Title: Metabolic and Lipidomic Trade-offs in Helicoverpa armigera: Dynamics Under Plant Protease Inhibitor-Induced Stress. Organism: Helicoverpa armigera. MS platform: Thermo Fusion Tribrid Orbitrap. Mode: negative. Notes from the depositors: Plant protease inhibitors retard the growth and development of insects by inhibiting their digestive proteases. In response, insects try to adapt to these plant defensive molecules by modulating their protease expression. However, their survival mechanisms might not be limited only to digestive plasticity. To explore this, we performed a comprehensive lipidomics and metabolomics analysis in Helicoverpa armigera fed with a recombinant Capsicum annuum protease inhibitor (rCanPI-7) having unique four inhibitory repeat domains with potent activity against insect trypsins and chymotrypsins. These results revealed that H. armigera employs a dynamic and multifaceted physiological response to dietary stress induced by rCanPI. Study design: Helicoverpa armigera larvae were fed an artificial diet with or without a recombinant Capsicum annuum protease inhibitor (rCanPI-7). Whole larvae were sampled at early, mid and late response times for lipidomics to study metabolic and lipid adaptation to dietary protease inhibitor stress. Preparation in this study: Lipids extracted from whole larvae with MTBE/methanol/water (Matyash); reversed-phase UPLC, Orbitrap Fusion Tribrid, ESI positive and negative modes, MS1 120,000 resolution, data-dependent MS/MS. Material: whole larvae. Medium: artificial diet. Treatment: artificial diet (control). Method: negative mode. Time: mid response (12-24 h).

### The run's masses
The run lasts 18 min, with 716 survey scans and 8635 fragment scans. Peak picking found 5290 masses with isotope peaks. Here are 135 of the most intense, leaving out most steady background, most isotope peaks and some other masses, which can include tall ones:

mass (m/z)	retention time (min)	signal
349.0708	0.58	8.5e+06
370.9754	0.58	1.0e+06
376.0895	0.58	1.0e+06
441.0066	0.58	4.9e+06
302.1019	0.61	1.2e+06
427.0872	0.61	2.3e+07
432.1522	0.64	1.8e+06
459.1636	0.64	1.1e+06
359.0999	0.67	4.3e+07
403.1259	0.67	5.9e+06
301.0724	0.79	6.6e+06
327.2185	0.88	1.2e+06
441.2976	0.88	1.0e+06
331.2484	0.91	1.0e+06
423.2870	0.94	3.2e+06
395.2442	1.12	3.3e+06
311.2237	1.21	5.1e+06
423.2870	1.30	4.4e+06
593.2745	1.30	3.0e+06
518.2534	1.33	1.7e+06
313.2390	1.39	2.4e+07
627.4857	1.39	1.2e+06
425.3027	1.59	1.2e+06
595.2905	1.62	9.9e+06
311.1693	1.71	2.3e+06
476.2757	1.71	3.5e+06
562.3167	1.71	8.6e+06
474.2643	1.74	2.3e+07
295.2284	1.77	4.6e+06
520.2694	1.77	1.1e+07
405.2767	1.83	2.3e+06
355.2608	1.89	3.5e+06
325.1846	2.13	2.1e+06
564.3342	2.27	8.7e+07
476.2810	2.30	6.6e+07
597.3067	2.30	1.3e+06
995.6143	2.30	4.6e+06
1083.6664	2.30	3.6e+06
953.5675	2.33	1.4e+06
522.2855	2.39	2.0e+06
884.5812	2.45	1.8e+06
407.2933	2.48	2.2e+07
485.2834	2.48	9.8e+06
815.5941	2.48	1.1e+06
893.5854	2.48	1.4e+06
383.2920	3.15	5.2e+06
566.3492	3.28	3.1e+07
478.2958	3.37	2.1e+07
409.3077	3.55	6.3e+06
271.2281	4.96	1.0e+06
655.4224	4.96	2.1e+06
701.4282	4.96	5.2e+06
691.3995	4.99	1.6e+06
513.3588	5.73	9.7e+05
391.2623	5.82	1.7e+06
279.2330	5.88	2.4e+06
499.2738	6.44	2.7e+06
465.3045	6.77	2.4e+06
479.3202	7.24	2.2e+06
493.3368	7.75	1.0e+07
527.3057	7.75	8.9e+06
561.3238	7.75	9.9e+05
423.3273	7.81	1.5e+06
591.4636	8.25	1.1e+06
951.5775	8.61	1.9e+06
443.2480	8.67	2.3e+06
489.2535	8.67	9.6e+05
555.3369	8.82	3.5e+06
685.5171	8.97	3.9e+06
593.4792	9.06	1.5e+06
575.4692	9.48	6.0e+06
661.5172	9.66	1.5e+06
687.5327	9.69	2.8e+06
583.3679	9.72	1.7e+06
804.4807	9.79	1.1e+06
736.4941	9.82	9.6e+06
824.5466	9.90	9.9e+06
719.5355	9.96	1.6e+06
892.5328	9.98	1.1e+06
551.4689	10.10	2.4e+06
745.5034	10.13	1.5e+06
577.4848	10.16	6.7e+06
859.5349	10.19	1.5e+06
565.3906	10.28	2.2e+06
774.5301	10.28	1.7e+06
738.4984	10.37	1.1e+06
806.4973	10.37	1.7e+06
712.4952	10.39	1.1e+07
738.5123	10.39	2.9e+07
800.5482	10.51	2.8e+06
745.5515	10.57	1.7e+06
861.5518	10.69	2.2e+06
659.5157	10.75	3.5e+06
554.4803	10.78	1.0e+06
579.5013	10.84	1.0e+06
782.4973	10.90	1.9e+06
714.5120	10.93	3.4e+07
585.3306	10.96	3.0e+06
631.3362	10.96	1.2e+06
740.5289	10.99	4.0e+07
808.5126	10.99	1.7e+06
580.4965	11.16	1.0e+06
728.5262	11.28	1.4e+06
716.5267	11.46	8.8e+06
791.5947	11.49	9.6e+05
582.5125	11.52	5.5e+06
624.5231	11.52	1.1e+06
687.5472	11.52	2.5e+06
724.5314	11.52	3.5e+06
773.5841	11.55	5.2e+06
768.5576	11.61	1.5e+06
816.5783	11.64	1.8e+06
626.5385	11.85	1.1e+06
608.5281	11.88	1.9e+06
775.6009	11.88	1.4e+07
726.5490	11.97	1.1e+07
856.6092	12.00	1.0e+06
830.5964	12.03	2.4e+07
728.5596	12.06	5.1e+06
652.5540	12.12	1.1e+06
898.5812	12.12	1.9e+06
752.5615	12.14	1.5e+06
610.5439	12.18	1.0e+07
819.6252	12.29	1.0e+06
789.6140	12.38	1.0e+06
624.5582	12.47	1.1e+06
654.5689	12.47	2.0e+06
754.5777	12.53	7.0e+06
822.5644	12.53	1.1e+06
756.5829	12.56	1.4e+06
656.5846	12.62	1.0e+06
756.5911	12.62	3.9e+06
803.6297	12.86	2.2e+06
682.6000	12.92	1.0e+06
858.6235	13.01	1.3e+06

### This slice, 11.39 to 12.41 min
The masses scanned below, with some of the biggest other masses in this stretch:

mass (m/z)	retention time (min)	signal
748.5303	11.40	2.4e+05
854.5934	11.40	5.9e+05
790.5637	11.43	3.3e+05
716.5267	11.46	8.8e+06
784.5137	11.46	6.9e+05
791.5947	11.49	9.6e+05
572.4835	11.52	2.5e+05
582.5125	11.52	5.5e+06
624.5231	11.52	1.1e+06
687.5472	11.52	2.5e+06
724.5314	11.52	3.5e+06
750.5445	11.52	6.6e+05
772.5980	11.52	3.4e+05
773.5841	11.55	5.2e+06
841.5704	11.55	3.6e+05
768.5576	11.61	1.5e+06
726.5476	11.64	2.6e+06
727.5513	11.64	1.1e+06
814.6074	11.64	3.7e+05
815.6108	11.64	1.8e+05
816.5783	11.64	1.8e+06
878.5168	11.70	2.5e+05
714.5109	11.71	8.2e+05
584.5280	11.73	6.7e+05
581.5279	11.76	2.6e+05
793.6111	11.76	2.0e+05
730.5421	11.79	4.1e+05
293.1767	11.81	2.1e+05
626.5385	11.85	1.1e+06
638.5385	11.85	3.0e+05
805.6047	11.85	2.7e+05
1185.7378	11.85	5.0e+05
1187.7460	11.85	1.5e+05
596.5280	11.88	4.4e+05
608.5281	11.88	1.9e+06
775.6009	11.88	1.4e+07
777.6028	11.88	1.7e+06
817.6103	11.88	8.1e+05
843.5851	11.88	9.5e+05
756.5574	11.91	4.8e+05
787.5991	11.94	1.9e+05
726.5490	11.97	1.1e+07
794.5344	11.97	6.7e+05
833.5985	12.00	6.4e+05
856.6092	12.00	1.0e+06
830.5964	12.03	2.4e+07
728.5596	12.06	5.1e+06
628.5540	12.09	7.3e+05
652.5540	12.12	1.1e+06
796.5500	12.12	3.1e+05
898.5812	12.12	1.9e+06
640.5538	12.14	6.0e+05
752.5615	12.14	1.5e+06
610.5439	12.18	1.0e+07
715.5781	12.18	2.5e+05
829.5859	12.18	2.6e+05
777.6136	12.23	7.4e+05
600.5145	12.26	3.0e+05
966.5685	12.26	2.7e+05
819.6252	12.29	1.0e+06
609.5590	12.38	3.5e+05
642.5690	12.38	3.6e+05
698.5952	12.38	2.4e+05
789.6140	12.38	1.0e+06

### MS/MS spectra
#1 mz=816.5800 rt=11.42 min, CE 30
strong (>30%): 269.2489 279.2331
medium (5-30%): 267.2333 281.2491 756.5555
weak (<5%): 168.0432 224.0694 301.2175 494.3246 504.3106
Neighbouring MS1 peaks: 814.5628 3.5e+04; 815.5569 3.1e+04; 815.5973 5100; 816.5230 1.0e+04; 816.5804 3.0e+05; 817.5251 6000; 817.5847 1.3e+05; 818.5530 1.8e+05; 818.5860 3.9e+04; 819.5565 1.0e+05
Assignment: phosphatidylcholine; PC 17:0_18:2; C43H82NO8P; [M+HCOO]-.

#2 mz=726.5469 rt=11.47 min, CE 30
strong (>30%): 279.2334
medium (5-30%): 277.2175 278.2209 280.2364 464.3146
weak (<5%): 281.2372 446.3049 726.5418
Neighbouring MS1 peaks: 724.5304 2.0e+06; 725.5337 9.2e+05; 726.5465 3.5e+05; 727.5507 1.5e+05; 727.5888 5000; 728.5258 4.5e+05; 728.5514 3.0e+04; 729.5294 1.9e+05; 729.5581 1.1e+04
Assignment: A weak lead: PE O-36:3, C41H78NO7P, [M-H]-.

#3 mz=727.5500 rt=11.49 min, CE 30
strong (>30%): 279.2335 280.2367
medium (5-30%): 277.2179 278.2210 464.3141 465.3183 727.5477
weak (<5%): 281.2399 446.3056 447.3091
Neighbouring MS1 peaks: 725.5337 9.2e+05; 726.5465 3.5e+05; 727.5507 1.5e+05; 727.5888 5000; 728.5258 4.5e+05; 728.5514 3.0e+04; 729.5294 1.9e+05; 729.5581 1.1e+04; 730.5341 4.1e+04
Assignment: Composition C41H77NO7P-; not identified further. What was isolated is the M+1 isotope of that ion.

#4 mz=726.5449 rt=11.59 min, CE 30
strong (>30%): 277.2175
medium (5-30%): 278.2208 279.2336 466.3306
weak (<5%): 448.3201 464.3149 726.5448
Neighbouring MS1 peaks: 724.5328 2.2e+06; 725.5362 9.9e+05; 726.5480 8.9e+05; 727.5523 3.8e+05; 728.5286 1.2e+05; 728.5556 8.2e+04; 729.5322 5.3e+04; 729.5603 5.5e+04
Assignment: Likely the lipid PE O-36:3 (C41H78NO7P, [M-H]-).

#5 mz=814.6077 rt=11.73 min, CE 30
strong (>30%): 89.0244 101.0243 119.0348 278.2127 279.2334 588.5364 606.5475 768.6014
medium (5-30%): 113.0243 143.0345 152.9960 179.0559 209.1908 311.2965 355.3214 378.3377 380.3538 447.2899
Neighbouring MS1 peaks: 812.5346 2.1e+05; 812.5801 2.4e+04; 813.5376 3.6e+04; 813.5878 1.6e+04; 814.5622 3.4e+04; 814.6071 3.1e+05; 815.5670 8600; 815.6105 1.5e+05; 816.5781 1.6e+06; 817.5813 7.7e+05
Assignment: Tentative composition C45H84NO11-.

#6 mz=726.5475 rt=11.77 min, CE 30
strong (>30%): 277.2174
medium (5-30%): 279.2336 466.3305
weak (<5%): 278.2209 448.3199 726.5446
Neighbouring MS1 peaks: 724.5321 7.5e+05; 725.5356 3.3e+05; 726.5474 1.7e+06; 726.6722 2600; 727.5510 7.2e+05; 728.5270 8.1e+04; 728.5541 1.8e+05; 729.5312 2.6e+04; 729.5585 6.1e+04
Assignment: Likely the lipid PE O-36:3 (C41H78NO7P, [M-H]-).

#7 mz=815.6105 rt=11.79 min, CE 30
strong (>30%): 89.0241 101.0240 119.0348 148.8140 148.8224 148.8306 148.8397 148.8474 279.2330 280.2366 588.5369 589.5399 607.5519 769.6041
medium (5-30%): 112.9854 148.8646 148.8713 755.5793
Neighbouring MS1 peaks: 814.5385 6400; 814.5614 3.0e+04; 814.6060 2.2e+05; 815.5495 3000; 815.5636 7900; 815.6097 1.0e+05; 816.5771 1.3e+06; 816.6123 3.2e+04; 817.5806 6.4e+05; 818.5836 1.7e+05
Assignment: Composition C45H84NO11-; not identified further. What was isolated is the M+1 isotope of that ion.

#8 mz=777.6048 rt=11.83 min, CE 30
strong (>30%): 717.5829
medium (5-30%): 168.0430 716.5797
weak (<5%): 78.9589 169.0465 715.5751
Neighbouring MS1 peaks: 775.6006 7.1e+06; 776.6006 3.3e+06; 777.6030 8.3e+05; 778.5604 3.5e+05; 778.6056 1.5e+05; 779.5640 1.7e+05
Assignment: Likely the lipid SM 36:1;O2 (C41H83N2O6P, [M+HCOO]-). What was isolated is the M+2 isotope of that ion.

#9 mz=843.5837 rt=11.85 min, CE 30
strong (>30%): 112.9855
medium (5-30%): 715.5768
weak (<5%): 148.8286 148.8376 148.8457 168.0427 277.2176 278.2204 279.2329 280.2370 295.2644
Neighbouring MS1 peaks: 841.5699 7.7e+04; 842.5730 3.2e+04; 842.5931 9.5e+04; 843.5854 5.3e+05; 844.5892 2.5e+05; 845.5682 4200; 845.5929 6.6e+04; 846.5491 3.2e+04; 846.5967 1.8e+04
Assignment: Composition C43H85N2NaO10P-; not identified further. Another ion of the same compound would help confirm this.

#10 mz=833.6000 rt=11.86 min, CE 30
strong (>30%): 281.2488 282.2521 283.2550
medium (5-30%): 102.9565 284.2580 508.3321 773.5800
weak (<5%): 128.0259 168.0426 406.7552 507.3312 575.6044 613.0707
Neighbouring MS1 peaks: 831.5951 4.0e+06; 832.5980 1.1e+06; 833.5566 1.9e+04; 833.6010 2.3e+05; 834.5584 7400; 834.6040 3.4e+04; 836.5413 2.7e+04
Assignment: Tentative composition C44H86N2O10P-. Another ion of the same compound would help confirm this.

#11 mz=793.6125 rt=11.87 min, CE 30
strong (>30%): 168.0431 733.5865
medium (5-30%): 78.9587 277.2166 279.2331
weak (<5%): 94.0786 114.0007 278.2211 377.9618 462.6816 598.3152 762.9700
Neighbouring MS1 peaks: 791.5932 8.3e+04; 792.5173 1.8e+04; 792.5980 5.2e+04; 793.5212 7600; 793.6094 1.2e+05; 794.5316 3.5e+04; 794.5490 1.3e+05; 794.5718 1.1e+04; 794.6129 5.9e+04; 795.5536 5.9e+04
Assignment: Likely the lipid SM 36:0;O3 (C41H85N2O7P, [M+HCOO]-).

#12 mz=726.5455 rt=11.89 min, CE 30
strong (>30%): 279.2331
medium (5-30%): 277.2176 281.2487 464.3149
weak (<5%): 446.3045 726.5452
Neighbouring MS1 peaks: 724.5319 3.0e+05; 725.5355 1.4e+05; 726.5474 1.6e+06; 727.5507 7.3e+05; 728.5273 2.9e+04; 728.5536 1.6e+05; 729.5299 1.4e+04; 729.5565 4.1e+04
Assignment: Likely formula C41H78NO7P ([M-H]-, ion C41H77NO7P-). Likely class: Glycerophospholipids.

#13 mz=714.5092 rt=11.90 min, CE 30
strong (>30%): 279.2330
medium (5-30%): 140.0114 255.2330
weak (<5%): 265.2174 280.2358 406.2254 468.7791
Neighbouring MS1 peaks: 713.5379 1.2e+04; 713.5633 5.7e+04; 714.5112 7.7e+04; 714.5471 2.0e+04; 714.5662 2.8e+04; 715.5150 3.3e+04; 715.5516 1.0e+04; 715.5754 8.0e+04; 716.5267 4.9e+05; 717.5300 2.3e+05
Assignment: Level 3: PE 16:0_18:2 | C39H74NO8P | [M-H]-. Chain lengths come from the fragments; sn-positions and double-bond positions are open.

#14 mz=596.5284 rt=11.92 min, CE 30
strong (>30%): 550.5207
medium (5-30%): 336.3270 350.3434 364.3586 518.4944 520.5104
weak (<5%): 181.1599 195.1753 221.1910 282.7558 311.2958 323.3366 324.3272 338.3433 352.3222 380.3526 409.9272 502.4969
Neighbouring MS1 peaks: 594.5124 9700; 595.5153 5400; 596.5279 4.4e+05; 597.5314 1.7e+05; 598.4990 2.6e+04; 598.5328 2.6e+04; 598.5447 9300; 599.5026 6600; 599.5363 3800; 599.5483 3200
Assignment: Composition C36H70NO5-; not identified further. Likely class: Sphingolipids.

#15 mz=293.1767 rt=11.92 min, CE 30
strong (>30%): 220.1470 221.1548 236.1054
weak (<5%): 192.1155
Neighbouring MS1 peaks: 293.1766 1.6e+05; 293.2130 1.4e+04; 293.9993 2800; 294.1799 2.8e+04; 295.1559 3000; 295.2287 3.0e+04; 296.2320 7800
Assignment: Formula only (level 4): C15H22O2, [M+CH3COO]-.

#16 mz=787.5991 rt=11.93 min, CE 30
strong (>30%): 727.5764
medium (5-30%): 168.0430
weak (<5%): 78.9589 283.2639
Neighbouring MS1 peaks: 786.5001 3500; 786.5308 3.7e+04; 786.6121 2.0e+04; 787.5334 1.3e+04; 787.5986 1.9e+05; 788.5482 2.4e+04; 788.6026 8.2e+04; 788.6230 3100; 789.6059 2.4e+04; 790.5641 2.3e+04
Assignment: Lipid: SM 37:2;O2 (C42H83N2O6P, [M+HCOO]-). Only the total of carbons and double bonds is known.

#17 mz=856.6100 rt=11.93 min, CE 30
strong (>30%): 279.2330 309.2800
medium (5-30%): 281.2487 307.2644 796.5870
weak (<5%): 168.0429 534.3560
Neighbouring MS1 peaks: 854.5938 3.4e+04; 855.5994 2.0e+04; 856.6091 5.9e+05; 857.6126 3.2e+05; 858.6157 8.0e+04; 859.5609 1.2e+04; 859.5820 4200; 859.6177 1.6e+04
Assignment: phosphatidylcholine; PC 18:2_20:1; C46H86NO8P; [M+HCOO]-. Chain lengths come from the fragments; sn-positions and double-bond positions are open.

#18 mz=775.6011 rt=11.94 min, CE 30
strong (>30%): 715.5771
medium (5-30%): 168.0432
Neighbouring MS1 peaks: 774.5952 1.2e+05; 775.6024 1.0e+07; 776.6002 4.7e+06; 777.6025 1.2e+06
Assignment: [M+HCOO]- of SM 36:1;O2, C41H83N2O6P.

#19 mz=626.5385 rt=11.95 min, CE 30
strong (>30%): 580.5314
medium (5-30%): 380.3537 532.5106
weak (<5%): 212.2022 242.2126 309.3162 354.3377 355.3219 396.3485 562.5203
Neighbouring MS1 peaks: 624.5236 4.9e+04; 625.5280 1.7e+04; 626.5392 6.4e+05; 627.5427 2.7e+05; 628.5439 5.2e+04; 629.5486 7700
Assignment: Composition C37H72NO6-; not identified further. Likely class: Organooxygen compounds.

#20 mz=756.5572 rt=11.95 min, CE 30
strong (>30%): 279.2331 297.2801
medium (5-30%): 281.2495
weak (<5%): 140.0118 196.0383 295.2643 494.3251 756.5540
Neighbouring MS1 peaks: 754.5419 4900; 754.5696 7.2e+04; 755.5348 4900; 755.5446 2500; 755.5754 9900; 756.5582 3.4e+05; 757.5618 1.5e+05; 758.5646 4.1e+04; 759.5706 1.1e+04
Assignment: [M-H]- of PE 18:2_19:0, C42H80NO8P (rule-based lipid annotation). Chain lengths come from the fragments; sn-positions and double-bond positions are open.

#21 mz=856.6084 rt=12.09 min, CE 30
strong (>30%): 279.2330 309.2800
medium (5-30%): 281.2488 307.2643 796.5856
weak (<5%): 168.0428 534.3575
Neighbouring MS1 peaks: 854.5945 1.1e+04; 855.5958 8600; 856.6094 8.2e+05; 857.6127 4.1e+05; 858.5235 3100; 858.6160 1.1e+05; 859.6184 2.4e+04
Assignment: The fragments point to phosphatidylcholine: PC 18:2_20:1, C46H86NO8P, [M+HCOO]-. Double-bond positions are not determined.

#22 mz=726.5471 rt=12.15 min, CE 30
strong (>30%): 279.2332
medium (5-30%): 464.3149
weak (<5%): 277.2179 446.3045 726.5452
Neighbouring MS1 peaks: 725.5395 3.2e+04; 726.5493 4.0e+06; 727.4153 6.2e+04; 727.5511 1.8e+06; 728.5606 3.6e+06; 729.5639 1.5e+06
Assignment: Likely formula C41H78NO7P ([M-H]-, ion C41H77NO7P-). Likely class: Glycerophospholipids.

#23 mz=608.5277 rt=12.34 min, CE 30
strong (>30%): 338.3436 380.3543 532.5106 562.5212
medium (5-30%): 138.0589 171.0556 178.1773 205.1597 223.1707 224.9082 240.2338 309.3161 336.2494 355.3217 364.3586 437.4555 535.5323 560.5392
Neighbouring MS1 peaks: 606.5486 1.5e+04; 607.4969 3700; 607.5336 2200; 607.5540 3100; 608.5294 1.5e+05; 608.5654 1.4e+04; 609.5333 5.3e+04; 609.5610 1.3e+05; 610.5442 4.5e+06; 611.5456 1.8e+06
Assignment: Tentative composition C37H70NO5-. A better scan would help confirm this.

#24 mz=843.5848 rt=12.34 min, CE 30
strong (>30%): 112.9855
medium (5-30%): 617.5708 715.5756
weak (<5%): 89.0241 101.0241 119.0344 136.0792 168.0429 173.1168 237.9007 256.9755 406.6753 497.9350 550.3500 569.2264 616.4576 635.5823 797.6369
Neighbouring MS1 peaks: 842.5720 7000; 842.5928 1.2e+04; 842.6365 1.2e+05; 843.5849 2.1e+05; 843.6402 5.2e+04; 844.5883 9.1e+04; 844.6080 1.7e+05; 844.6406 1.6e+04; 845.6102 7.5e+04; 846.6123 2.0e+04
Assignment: This mass peaks at the same time as that of scan 18, and the two masses fit one molecule, C41H83N2O6P, as [M+HCOO]- there and [M+HCOO+HCOONa]- here. The ion is then C43H85N2NaO10P-.

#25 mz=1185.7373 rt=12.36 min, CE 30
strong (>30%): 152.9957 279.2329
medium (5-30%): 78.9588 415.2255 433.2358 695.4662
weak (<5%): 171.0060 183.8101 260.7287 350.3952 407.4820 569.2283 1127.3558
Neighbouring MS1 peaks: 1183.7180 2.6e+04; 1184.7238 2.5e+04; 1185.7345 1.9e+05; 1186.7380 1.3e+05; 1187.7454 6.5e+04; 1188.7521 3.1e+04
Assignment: Likely formula C63H112O16P2 ([M-H]-, ion C63H111O16P2-). Likely class: Glycerophospholipids.
Structure candidates for C63H112O16P2 [M-H]-, most likely first: CCCCCC=CCC=CCCCCCCCC(=O)OCC(O)COP(=O)(O)OCC(O)COP(=O)(O)OCC(COC(=O)CCCCCCCC=CCC=CCCCCC)OC(=O)CCCCCCCC=CCC=CCCCCC 43%; 1,2,2'-trilinoleoyl-,1'-monolysocardiolipin, CCCCCC=CCC=CCCCCCCCC(=O)OCC(COP(=O)(O)OCC(O)COP(=O)(O)OCC(CO)OC(=O)CCCCCCCC=CCC=CCCCCC)OC(=O)CCCCCCCC=CCC=CCCCCC 15%; not listed 42%

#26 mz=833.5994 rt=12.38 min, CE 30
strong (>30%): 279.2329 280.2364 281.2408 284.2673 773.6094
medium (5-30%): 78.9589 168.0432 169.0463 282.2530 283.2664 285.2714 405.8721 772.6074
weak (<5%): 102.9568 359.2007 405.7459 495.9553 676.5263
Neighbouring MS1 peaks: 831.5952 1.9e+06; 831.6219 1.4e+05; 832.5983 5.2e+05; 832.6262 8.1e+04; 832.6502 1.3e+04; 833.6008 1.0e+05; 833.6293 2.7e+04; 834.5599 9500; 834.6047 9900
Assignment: Tentative composition C44H86N2O10P-. Another ion of the same compound would help confirm this.

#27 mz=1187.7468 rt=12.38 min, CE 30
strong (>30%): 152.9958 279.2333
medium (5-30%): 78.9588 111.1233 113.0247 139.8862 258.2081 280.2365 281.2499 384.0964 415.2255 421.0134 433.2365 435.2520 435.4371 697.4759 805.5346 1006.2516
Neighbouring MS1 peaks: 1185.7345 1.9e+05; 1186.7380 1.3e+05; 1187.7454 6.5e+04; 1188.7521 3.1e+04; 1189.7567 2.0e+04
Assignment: Tentative composition C63H111O16P2-. What was isolated is the M+2 isotope of that ion.

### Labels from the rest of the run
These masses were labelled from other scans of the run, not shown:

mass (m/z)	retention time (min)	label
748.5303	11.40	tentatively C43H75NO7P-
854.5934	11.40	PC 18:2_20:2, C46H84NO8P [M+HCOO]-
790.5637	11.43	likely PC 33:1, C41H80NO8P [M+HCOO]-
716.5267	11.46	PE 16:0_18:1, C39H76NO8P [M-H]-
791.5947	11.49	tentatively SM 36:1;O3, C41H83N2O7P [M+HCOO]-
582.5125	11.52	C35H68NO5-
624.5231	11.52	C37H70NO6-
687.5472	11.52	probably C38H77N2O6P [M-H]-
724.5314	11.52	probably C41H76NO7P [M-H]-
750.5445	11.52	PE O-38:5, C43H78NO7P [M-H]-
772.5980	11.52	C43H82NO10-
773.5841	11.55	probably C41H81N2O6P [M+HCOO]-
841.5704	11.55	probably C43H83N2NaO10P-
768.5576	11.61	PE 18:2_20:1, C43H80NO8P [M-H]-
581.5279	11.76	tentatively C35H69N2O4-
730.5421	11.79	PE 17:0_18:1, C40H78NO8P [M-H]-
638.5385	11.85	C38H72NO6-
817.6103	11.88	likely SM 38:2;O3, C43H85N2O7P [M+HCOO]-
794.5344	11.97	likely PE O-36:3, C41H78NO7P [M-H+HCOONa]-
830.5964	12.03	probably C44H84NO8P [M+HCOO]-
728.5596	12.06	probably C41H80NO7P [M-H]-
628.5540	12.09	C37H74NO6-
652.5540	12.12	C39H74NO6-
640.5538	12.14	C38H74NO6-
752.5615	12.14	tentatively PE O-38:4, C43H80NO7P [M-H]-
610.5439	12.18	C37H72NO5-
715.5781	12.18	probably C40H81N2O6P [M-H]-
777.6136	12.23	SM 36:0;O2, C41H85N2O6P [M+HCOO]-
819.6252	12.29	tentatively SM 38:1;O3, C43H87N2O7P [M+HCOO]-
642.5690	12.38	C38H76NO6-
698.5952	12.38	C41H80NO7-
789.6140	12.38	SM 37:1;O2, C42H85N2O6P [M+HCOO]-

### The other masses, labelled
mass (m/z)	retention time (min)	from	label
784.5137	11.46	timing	probably [M-H+HCOONa]- of the molecule that gives 716.5267 (PE 16:0_18:1)
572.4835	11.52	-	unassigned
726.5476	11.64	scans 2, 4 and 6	likely PE O-36:3, C41H78NO7P [M-H]-
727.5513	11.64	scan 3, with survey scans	probably an isotope peak of 726.5476
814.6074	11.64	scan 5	tentatively C45H84NO11-
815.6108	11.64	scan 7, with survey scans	probably an isotope peak of 814.6074
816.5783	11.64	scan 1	PC 17:0_18:2, C43H82NO8P [M+HCOO]-
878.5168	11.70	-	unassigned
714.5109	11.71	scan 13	PE 16:0_18:2, C39H74NO8P [M-H]-
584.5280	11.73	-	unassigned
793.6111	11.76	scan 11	likely SM 36:0;O3, C41H85N2O7P [M+HCOO]-
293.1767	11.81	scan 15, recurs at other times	probably C15H22O2 [M+CH3COO]- (perhaps background, or a peak's tail)
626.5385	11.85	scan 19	C37H72NO6-
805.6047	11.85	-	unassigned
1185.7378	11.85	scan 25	probably C63H112O16P2 [M-H]-
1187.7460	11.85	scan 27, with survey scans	probably an isotope peak of 1185.7378
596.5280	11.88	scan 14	C36H70NO5-
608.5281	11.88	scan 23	tentatively C37H70NO5-
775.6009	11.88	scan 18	SM 36:1;O2, C41H83N2O6P [M+HCOO]-
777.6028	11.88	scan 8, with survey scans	probably an isotope peak of 775.6009
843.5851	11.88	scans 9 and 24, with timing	probably [M+HCOO+HCOONa]- of the molecule that gives 775.6009 (SM 36:1;O2)
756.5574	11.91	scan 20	PE 18:2_19:0, C42H80NO8P [M-H]-
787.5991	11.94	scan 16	SM 37:2;O2, C42H83N2O6P [M+HCOO]-
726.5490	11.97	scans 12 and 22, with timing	probably [M-H]- of the molecule that gives 794.5344 (likely PE O-36:3)
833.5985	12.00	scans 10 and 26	tentatively C44H86N2O10P-
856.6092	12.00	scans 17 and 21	PC 18:2_20:1, C46H86NO8P [M+HCOO]-
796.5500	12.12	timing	probably [M-H+HCOONa]- of the molecule that gives 728.5596 (C41H80NO7P)
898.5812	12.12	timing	probably [M+HCOO+HCOONa]- of the molecule that gives 830.5964 (C44H84NO8P)
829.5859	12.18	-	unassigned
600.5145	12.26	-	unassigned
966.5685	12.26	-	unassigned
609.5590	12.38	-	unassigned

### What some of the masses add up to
- At 11.46 min, 2 masses probably come from one molecule, PE 16:0_18:1 (C39H76NO8P): 716.5267 [M-H]- and 784.5137 [M-H+HCOONa]-.
- At 11.88 min, 2 masses probably come from one molecule, SM 36:1;O2 (C41H83N2O6P): 775.6009 [M+HCOO]- and 843.5851 [M+HCOO+HCOONa]-.
- At 11.97 min, 2 masses probably come from one molecule, likely PE O-36:3 (C41H78NO7P): 794.5344 [M-H+HCOONa]- and 726.5490 [M-H]-.
- At 12.03 min, 2 masses probably come from one molecule, C44H84NO8P: 830.5964 [M+HCOO]- and 898.5812 [M+HCOO+HCOONa]-.
- At 12.06 min, 2 masses probably come from one molecule, C41H80NO7P: 728.5596 [M-H]- and 796.5500 [M-H+HCOONa]-.